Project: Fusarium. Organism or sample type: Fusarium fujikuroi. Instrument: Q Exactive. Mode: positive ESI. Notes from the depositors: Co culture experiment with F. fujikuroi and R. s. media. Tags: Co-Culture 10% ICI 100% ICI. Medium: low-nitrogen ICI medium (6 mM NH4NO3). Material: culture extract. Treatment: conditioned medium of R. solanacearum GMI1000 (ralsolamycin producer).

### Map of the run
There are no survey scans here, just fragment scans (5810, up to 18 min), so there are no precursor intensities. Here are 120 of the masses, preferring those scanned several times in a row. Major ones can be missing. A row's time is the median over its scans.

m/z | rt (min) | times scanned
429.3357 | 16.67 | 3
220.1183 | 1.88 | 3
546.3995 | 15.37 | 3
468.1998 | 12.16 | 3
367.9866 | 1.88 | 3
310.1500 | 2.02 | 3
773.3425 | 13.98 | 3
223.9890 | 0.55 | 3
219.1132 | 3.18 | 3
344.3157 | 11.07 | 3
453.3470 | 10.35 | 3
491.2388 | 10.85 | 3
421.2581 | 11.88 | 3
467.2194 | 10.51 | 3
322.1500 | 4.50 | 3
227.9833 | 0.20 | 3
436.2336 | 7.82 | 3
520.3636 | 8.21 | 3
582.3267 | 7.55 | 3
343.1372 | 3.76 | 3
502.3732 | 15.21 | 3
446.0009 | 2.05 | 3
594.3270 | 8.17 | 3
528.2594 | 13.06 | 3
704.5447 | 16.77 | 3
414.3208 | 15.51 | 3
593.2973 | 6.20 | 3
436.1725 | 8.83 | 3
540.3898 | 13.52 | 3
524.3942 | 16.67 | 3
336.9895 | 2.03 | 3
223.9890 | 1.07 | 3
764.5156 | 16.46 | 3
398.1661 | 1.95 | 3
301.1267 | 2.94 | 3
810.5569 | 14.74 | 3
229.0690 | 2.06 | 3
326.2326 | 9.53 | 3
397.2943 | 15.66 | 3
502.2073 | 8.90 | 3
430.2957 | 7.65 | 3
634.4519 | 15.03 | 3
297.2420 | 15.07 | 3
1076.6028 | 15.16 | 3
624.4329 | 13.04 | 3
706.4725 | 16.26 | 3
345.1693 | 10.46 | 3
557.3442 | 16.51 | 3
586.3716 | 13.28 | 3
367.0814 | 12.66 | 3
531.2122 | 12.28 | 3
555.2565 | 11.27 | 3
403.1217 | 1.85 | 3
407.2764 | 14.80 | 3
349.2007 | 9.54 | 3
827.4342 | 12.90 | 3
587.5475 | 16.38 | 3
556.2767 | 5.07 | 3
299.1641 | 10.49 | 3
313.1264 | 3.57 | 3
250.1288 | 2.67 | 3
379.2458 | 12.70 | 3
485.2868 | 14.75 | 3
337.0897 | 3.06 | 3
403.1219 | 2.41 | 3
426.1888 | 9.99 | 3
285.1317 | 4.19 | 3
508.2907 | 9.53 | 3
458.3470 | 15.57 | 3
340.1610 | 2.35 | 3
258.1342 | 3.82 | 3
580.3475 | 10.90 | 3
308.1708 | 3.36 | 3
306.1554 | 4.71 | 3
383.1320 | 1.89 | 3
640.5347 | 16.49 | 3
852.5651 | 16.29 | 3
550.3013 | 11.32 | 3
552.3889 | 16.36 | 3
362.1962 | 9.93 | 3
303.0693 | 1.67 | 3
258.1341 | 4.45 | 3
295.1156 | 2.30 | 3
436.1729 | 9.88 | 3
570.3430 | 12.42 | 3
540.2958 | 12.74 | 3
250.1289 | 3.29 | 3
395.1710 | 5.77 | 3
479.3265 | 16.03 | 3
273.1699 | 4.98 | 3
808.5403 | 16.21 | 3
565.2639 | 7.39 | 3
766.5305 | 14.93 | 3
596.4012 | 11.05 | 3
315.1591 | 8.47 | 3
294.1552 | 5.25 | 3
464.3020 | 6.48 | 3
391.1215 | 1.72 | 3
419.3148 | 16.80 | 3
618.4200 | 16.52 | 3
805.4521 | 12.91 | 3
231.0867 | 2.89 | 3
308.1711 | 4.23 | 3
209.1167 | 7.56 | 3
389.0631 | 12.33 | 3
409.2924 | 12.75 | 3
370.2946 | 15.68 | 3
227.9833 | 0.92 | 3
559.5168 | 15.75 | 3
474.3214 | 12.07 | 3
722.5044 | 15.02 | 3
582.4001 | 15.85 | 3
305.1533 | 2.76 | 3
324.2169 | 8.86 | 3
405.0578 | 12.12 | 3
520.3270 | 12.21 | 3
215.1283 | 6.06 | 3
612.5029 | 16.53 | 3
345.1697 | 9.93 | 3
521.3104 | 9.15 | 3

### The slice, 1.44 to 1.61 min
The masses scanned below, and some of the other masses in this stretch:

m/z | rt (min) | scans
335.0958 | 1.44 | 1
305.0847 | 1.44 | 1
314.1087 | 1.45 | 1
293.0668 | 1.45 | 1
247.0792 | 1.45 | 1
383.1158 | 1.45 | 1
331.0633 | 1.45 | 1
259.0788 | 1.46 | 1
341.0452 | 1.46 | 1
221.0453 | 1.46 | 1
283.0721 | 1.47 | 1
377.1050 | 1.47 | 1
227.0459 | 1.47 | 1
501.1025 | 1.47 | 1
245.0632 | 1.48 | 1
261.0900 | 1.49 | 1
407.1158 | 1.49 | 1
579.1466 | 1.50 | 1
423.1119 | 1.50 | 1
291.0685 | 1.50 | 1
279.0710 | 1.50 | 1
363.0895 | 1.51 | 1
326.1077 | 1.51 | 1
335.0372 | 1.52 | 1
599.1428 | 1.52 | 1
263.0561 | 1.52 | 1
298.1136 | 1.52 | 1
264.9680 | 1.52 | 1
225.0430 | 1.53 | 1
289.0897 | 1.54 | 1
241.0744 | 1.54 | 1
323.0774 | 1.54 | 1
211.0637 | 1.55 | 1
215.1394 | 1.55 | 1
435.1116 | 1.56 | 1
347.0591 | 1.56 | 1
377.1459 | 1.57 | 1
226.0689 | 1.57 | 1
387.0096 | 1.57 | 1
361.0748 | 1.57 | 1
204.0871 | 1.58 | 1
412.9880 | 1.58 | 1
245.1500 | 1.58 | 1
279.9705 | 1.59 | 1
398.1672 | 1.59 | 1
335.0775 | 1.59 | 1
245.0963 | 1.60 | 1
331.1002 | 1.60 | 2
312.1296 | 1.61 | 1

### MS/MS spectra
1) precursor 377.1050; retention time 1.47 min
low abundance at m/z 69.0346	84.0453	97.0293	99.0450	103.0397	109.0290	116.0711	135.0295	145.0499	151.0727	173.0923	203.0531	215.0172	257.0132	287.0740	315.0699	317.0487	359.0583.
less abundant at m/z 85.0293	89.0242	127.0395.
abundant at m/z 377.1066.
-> Low-mass fragments fit 173.0923 C7H13N2O3+, 127.0395 C6H7O3+, 89.0242 C3H5O3+, 85.0293 C4H5O2+, 84.0453 C4H6NO+. Ranked ion formulas (unconfirmed): C11H17N6O9+ 0.09.

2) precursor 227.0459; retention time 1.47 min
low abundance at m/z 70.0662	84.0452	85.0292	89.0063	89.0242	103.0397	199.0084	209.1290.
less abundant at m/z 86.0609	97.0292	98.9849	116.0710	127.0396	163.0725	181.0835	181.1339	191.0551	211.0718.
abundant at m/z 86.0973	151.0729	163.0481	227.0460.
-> Low-mass fragments fit 127.0396 C6H7O3+, 97.0292 C5H5O2+, 89.0242 C3H5O3+, 85.0292 C4H5O2+.

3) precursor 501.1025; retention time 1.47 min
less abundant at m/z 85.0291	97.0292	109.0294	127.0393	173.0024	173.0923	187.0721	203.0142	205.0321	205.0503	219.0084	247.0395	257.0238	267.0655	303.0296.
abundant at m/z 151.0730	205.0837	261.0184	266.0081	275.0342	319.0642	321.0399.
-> Losses from the precursor: C6H12O6 to 321.0399. Low-mass fragments fit 173.0923 C7H13N2O3+, 109.0294 C6H5O2+, 97.0292 C5H5O2+, 85.0291 C4H5O2+. Ranked ion formulas (unconfirmed): C17H21N6O10S+ 0.25.

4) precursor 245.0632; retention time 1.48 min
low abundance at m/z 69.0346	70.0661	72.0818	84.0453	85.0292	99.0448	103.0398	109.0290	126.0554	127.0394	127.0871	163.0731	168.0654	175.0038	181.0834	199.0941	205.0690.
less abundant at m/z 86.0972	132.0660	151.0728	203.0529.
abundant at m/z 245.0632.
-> Losses from the precursor: C2H2O to 203.0529. Low-mass fragments fit 126.0554 C6H8NO2+, 109.0290 C6H5O2+, 103.0398 C4H7O3+, 85.0292 C4H5O2+, 69.0346 C4H5O+.

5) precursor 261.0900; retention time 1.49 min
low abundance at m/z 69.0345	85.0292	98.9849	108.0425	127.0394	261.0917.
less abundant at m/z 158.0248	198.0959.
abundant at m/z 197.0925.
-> Assigned product ions: 197.0925 C9H13N2O3+, 127.0394 C6H7O3+, 85.0292 C4H5O2+, 69.0345 C4H5O+. Ion formula probably C10H17N2O4S+.

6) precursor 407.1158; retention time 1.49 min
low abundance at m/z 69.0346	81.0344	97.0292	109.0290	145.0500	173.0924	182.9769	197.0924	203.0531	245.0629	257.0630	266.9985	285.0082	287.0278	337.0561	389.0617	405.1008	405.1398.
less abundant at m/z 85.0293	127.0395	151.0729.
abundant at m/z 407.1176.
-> Losses from the precursor: C6H10O5 to 245.0629. Peaks explained: 266.9985 C7H7O11+, 245.0629 C8H14NaO7+, 151.0729 C7H12NaO2+, 127.0395 C6H7O3+, 109.0290 C6H5O2+, 85.0293 C4H5O2+. Likely formula C14H24O12 ([M+Na]+, ion C14H24NaO12+).

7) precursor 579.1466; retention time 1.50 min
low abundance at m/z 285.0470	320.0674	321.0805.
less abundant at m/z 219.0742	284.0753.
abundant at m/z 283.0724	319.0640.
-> Ranked ion formulas (unconfirmed): C25H27N2O14+ 0.09.

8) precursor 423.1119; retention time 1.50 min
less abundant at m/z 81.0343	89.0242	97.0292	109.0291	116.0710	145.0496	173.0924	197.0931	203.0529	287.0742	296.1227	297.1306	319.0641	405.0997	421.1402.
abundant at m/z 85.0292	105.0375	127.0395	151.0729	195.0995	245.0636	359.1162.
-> Low-mass fragments fit 127.0395 C6H7O3+, 116.0710 C5H10NO2+, 109.0291 C6H5O2+, 89.0242 C3H5O3+, 85.0292 C4H5O2+.

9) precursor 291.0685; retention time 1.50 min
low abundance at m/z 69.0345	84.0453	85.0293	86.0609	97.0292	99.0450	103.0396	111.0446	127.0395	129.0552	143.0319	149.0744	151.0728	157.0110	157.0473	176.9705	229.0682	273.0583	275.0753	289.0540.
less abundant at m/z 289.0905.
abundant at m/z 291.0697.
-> Losses from the precursor: H2O to 273.0583. Fragment formulas: 229.0682 C8H14NaO6+, 157.0110 C4H6NaO5+, 85.0293 C4H5O2+. Likely formula C9H16O9 ([M+Na]+, ion C9H16NaO9+).
Chance of each structure for C9H16O9 [M+Na]+: deamino-beta-neuraminic acid, O=C(O)C1(O)CC(O)C(O)C(C(O)C(O)CO)O1 0.24 | something else 0.76

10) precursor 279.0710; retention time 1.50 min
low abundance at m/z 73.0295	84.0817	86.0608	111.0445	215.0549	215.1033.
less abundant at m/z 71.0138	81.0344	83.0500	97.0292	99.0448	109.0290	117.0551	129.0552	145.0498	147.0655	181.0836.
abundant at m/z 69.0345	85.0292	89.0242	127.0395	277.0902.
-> Fragments: 127.0395 C6H7O3+, 99.0448 C5H7O2+, 97.0292 C5H5O2+, 89.0242 C3H5O3+, 85.0292 C4H5O2+, 69.0345 C4H5O+. Ion formula probably C10H15O9+.

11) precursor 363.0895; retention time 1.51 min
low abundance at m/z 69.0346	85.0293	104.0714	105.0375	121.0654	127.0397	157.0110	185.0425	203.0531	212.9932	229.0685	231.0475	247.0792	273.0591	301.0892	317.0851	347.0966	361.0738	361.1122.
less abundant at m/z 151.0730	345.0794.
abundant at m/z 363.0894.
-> Losses from the precursor: H2O to 345.0794, CH2O2 to 317.0851, C5H8O4 to 231.0475. Likely formula C12H20O11 ([M+Na]+, ion C12H20NaO11+).

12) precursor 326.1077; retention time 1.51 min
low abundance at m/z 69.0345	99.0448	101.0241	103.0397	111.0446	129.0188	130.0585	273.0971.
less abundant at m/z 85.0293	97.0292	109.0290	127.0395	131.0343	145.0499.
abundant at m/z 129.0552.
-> Likely formula C11H16O10 ([M+NH4]+, ion C11H20NO10+).

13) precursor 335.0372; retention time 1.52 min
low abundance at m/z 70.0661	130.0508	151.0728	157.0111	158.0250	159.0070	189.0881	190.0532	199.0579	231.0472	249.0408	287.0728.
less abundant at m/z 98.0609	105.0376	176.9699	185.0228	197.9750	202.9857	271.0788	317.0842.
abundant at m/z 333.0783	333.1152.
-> Ion formula probably C10H16KO10+. Another ion of the same compound would help confirm this. Some main peaks are unassigned, so the spectrum may be mixed.

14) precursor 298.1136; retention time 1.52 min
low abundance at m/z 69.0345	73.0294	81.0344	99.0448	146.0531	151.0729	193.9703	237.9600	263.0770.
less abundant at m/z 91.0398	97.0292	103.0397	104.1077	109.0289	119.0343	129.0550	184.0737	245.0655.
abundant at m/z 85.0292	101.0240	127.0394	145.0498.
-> Likely formula C10H16O9 ([M+NH4]+, ion C10H20NO9+).

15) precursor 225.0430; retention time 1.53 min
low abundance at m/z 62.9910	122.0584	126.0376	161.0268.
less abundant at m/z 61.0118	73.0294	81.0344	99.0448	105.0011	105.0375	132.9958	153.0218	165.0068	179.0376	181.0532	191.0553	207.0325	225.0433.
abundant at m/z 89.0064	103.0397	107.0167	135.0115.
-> Losses from the precursor: H2O to 207.0325, H2S to 191.0553, CO2 to 181.0532, CH2O2 to 179.0376. Ranked ion formulas (unconfirmed): C7H13O6S+ 0.84. The first would be C7H12O6S as [M+H]+. Under C7H13O6S+: assigned ions: 135.0115 C4H7O3S+, 107.0167 C3H7O2S+, 105.0011 C3H5O2S+, 103.0397 C4H7O3+, 89.0064 C3H5OS+, 81.0344 C5H5O+.

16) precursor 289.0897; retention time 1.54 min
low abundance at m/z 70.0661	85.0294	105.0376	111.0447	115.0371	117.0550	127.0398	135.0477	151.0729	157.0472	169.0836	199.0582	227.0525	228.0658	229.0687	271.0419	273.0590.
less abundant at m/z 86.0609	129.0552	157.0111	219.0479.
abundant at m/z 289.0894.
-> Losses from the precursor: C5H8O4 to 157.0472. Low-mass fragments fit 129.0552 C6H9O3+, 127.0398 C6H7O3+, 117.0550 C5H9O3+, 111.0447 C6H7O2+, 86.0609 C4H8NO+.

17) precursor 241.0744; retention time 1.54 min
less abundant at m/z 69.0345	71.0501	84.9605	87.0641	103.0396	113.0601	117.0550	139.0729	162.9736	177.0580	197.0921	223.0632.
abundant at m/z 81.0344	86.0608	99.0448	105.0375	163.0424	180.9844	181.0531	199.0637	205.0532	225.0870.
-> Losses from the precursor: 2 H2O to 205.0532, C2H2O to 199.0637, C2H4O2 to 181.0531, CH2O2 + H2O to 177.0580. Low-mass fragments fit 117.0550 C5H9O3+, 99.0448 C5H7O2+, 86.0608 C4H8NO+, 81.0344 C5H5O+, 71.0501 C4H7O+.

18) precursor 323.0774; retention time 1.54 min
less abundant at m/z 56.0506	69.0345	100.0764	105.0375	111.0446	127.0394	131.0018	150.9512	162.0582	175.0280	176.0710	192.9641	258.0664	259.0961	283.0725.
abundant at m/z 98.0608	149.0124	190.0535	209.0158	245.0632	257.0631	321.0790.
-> Low-mass fragments fit 127.0394 C6H7O3+, 111.0446 C6H7O2+, 100.0764 C5H10NO+, 98.0608 C5H8NO+, 69.0345 C4H5O+.

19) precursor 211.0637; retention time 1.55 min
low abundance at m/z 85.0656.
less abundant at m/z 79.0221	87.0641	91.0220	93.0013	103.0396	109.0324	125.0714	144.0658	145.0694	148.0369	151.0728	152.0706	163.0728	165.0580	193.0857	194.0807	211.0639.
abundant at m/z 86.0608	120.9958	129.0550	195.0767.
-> Losses from the precursor: CH2O2 to 165.0580, C5H8O4 to 79.0221. Assigned ions: 129.0550 C6H9O3+, 120.9958 C3H5O3S+, 103.0396 C4H7O3+, 91.0220 C3H7OS+. Ion formula probably C7H15O5S+.

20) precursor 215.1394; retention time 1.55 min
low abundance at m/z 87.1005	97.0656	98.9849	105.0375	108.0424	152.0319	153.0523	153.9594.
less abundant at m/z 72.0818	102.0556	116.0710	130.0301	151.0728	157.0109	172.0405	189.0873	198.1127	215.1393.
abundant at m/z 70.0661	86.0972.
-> Assigned ions: 198.1127 C10H16NO3+, 116.0710 C5H10NO2+, 102.0556 C4H8NO2+, 86.0972 C5H12N+, 72.0818 C4H10N+, 70.0661 C4H8N+. Likely formula C10H18N2O3 ([M+H]+, ion C10H19N2O3+). Likely class: Carboxylic acids and derivatives.

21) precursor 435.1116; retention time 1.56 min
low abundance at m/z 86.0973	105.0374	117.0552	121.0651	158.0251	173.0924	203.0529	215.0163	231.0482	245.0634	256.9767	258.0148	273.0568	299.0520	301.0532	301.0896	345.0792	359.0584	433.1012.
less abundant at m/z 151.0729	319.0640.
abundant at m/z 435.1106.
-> Low-mass fragments fit 173.0924 C7H13N2O3+, 117.0552 C5H9O3+, 86.0973 C5H12N+.

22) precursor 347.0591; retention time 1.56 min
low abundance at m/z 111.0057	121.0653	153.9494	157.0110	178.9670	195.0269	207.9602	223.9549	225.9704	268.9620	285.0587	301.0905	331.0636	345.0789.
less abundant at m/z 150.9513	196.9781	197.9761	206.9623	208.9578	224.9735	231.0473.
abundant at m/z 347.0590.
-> The ion is C11H16NaO11+. This scan alone may not settle the call.

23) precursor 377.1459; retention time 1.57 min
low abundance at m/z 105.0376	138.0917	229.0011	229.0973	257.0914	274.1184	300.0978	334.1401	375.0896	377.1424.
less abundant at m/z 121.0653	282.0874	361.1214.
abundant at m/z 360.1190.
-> Ion formula probably C17H21N4O6+. This scan alone may not settle the call.

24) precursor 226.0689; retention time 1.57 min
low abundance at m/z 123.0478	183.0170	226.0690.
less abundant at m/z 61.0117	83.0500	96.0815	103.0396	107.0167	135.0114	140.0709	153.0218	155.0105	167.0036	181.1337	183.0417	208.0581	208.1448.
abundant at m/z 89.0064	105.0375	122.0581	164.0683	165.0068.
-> Losses from the precursor: H2O to 208.0581. The ion is C8H13NNaO5+. Another ion of the same compound would help confirm this.

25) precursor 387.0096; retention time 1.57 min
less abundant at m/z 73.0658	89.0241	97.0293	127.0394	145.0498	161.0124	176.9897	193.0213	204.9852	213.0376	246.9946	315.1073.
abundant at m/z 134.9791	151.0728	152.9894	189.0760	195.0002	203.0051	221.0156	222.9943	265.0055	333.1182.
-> Low-mass fragments fit 127.0394 C6H7O3+, 97.0293 C5H5O2+, 89.0241 C3H5O3+, 73.0658 C4H9O+.

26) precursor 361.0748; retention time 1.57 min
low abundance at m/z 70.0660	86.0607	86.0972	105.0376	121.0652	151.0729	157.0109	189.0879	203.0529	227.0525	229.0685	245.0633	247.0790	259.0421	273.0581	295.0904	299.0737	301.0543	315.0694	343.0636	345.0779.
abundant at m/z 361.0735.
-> Losses from the precursor: CH2O2 to 315.0694, C2H4O2 to 301.0543. Low-mass fragments fit 86.0972 C5H12N+, 86.0607 C4H8NO+, 70.0660 C4H8N+. Ranked ion formulas (unconfirmed): C16H19ClN2NaO2S+ 0.16.

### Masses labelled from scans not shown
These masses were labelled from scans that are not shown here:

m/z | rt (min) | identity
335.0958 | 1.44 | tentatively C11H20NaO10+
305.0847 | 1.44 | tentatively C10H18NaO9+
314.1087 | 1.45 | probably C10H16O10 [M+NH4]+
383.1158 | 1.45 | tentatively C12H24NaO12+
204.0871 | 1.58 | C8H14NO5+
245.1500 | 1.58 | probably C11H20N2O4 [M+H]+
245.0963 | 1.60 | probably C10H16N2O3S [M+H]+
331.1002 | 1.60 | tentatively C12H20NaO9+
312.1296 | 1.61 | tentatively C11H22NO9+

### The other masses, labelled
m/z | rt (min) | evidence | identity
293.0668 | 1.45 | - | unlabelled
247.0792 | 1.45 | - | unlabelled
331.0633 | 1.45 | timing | probably [M+Na]+ of the molecule that gives 326.1077 (C11H16O10)
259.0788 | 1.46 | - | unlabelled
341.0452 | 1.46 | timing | probably [M+2Na-H]+ of the molecule that gives 314.1087 (C10H16O10)
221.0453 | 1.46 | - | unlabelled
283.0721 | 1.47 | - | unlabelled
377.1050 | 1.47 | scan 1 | unlabelled
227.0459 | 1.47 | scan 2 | unlabelled
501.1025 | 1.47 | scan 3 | unlabelled
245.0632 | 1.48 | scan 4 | unlabelled
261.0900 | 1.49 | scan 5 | tentatively C10H17N2O4S+
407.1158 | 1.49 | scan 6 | probably C14H24O12 [M+Na]+
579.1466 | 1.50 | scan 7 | unlabelled
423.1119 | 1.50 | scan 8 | unlabelled
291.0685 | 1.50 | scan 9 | probably C9H16O9 [M+Na]+
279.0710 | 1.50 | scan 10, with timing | probably [M+H-H2O]+ of the molecule that gives 314.1087 (C10H16O10)
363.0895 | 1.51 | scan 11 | probably C12H20O11 [M+Na]+
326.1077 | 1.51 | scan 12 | probably C11H16O10 [M+NH4]+
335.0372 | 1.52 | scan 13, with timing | probably [M+K]+ of the molecule that gives 314.1087 (C10H16O10)
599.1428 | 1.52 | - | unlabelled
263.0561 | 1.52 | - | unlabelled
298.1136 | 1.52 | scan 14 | probably C10H16O9 [M+NH4]+
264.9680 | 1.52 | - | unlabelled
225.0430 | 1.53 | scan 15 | unlabelled
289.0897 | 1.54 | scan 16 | unlabelled
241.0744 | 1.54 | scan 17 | unlabelled
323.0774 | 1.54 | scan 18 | unlabelled
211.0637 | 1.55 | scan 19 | tentatively C7H15O5S+
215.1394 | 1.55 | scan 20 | probably C10H18N2O3 [M+H]+
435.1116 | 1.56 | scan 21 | unlabelled
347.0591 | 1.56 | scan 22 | probably C11H16NaO11+
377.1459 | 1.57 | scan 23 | tentatively C17H21N4O6+
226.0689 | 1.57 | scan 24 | probably C8H13NNaO5+
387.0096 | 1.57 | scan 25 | unlabelled
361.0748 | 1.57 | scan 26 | unlabelled
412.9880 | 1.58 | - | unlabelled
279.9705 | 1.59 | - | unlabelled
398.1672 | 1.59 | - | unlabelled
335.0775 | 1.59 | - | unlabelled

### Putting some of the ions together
- At 1.45 min, 4 masses probably come from one molecule, C10H16O10: 314.1087 [M+NH4]+, 335.0372 [M+K]+, 279.0710 [M+H-H2O]+ and 341.0452 [M+2Na-H]+.
- At 1.51 min, 2 masses probably come from one molecule, C11H16O10: 326.1077 [M+NH4]+ and 331.0633 [M+Na]+.